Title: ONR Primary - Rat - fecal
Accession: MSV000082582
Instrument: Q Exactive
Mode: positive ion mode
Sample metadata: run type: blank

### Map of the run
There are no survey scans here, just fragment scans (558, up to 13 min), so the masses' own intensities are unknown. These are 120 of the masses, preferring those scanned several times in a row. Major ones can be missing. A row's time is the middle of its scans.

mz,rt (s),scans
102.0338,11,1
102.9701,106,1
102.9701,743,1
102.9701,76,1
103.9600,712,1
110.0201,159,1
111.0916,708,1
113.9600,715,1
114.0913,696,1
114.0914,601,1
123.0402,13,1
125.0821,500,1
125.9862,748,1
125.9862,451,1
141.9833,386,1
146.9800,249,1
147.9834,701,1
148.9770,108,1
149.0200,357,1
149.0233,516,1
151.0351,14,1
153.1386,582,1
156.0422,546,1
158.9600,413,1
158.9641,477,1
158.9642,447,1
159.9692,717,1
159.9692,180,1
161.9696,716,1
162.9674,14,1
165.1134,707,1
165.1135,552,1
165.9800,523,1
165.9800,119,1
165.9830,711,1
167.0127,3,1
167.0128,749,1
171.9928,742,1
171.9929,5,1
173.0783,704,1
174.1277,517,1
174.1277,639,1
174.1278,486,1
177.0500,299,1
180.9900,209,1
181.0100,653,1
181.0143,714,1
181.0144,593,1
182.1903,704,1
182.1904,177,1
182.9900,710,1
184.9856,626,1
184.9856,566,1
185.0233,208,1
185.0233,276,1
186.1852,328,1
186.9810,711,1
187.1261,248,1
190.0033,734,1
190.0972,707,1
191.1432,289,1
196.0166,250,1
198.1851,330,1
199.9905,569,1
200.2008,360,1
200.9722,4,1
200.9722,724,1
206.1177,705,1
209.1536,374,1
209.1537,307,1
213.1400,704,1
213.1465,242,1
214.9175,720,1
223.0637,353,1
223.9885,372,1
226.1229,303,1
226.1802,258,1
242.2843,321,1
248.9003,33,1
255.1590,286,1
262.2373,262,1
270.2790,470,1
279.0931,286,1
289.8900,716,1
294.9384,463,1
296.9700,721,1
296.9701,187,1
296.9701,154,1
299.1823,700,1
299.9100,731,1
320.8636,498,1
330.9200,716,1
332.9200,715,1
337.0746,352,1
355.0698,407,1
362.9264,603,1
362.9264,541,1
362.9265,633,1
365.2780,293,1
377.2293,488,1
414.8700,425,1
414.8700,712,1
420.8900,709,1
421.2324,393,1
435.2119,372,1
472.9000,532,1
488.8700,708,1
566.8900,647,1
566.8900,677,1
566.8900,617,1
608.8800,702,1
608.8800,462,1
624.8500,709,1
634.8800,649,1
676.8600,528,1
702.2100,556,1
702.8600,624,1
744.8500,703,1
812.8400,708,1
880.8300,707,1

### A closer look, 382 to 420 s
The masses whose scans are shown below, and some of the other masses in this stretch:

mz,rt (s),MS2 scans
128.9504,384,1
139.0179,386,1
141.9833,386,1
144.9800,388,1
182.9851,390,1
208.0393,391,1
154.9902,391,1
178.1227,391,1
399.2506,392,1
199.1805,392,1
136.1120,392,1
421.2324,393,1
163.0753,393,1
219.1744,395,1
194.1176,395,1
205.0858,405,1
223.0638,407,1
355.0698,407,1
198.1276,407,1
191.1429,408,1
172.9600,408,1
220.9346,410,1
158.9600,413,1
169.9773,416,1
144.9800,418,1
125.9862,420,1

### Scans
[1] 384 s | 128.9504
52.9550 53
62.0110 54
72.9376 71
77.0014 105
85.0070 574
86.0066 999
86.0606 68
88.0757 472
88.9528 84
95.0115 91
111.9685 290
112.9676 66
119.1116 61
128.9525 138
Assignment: Likely inorganic or metal-containing ion. This scan alone may not settle the call.

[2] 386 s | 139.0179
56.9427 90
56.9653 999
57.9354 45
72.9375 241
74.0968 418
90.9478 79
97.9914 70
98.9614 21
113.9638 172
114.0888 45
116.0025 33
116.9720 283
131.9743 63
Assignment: Likely inorganic or metal-containing ion.

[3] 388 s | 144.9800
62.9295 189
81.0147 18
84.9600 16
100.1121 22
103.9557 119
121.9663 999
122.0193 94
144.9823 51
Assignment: Likely inorganic or metal-containing ion.

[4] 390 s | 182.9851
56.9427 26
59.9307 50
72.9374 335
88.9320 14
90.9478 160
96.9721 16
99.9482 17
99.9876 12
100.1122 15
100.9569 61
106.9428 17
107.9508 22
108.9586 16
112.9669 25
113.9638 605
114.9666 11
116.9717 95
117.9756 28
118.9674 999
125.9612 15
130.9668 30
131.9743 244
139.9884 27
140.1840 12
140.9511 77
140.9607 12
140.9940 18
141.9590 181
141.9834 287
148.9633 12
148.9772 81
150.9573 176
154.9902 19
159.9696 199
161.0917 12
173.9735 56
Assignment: Likely inorganic or metal-containing ion.

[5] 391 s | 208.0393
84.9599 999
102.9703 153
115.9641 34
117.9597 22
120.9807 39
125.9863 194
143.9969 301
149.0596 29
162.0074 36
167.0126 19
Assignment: Reads as calcium adduct ion (CaC7H10N3O2+).

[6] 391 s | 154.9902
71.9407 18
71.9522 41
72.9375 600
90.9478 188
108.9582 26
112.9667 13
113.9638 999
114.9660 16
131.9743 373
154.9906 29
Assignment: Likely inorganic or metal-containing ion.

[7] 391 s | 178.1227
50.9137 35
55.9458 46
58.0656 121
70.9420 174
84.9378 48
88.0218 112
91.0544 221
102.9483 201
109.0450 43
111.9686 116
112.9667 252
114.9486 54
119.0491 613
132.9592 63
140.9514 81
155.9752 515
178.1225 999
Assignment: The ion is C11H16NO+.

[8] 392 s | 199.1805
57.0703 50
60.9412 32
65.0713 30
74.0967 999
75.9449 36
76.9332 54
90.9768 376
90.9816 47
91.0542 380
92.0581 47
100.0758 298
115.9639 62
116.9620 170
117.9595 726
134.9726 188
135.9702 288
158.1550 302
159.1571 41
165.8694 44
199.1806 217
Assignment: The ion is C11H23N2O+. Likely class: Organic carbonic acids and derivatives. This scan alone may not settle the call.
Assigned peaks: 57.0703 = C4H9+ (C7H14N2O lost); 74.0967 = C4H12N+ (C7H11NO lost); 91.0542 = C7H7+; 100.0758 = C5H10NO+ (C6H13N lost); 158.1550 = C9H20NO+ (C2H3N lost); 199.1806 = precursor

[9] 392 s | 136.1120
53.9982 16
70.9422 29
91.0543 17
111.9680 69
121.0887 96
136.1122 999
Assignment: The ion is C9H14N+.

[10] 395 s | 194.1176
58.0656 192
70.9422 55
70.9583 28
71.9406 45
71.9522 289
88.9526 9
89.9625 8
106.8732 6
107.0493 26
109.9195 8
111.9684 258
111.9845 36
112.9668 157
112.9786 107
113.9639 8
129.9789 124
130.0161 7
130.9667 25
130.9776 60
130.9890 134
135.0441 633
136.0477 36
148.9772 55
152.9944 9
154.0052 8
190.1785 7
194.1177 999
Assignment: Likely formula C11H16NO2 ([M]+, ion C11H16NO2+).

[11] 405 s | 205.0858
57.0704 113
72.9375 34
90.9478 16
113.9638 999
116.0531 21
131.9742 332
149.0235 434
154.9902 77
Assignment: The ion is C12H13O3+. This scan alone may not settle the call. Much of the strong signal is not assigned to this ion.

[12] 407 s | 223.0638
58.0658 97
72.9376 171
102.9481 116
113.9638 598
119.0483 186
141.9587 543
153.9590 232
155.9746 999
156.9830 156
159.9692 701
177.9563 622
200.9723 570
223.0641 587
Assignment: Likely inorganic or metal-containing ion.

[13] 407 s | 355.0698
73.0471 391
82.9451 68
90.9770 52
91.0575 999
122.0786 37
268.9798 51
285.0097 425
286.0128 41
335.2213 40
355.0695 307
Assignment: Likely siloxane background ion.

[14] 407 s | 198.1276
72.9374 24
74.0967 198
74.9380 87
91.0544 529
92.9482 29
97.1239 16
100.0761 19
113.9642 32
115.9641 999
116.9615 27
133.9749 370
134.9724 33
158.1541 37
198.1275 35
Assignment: The ion is C14H16N+. Much of the strong signal is not assigned to this ion.

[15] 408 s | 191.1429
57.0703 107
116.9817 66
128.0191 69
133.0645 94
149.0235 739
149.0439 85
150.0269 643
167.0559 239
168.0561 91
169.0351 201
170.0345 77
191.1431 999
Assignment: Ion formula probably C13H19O+. Another ion of the same compound would help confirm this. Much of the strong signal is not assigned to this ion.

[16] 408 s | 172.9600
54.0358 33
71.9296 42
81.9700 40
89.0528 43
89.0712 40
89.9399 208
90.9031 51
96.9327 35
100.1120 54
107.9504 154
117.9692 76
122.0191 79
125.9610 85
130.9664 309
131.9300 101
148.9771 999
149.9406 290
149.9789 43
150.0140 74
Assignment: Likely inorganic or metal-containing ion.

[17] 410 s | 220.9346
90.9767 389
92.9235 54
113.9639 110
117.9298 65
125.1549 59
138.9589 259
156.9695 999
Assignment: Likely inorganic or metal-containing ion.

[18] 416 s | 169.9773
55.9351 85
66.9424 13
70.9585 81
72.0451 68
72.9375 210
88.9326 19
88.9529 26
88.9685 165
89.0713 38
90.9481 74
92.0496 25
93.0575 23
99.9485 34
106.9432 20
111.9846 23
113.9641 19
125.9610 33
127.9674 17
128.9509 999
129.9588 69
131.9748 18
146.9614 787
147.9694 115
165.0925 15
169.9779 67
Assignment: Likely inorganic or metal-containing ion.

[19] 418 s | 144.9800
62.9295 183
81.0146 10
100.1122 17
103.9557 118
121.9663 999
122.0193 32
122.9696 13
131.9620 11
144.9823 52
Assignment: Likely inorganic or metal-containing ion. This scan alone may not settle the call.

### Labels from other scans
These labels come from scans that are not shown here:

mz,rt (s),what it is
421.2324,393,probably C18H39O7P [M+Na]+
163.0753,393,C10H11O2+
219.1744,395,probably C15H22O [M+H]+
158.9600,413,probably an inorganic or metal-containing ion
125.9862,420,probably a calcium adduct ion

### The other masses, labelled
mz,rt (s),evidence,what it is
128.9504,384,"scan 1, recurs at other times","probably an inorganic or metal-containing ion (perhaps background, or a peak's tail)"
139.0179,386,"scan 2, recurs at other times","probably an inorganic or metal-containing ion (perhaps background, or a peak's tail)"
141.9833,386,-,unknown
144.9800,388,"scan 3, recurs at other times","probably an inorganic or metal-containing ion (perhaps background, or a peak's tail)"
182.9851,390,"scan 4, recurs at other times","probably an inorganic or metal-containing ion (perhaps background, or a peak's tail)"
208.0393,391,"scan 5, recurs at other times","probably a calcium adduct ion (perhaps background, or a peak's tail)"
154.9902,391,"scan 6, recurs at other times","probably an inorganic or metal-containing ion (perhaps background, or a peak's tail)"
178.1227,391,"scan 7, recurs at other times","probably C11H16NO+ (perhaps background, or a peak's tail)"
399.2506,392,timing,probably [M+H]+ of the molecule that gives 421.2324 (C18H39O7P)
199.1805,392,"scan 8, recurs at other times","probably C11H23N2O+ (perhaps background, or a peak's tail)"
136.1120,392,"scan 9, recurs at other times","probably C9H14N+ (perhaps background, or a peak's tail)"
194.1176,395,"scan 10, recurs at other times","probably C11H16NO2 [M]+ (perhaps background, or a peak's tail)"
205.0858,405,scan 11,probably C12H13O3+ (the spectrum may be mixed)
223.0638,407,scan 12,probably an inorganic or metal-containing ion
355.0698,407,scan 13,probably a siloxane background ion
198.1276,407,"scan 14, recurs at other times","probably C14H16N+ (the spectrum may be mixed) (perhaps background, or a peak's tail)"
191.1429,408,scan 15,tentatively C13H19O+ (the spectrum may be mixed)
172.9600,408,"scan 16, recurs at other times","probably an inorganic or metal-containing ion (perhaps background, or a peak's tail)"
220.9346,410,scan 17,probably an inorganic or metal-containing ion
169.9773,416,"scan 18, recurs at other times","probably an inorganic or metal-containing ion (perhaps background, or a peak's tail)"
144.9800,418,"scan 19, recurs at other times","probably an inorganic or metal-containing ion (perhaps background, or a peak's tail)"

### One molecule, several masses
- At 393 s, 2 masses probably come from one molecule, C18H39O7P: 421.2324 [M+Na]+ and 399.2506 [M+H]+.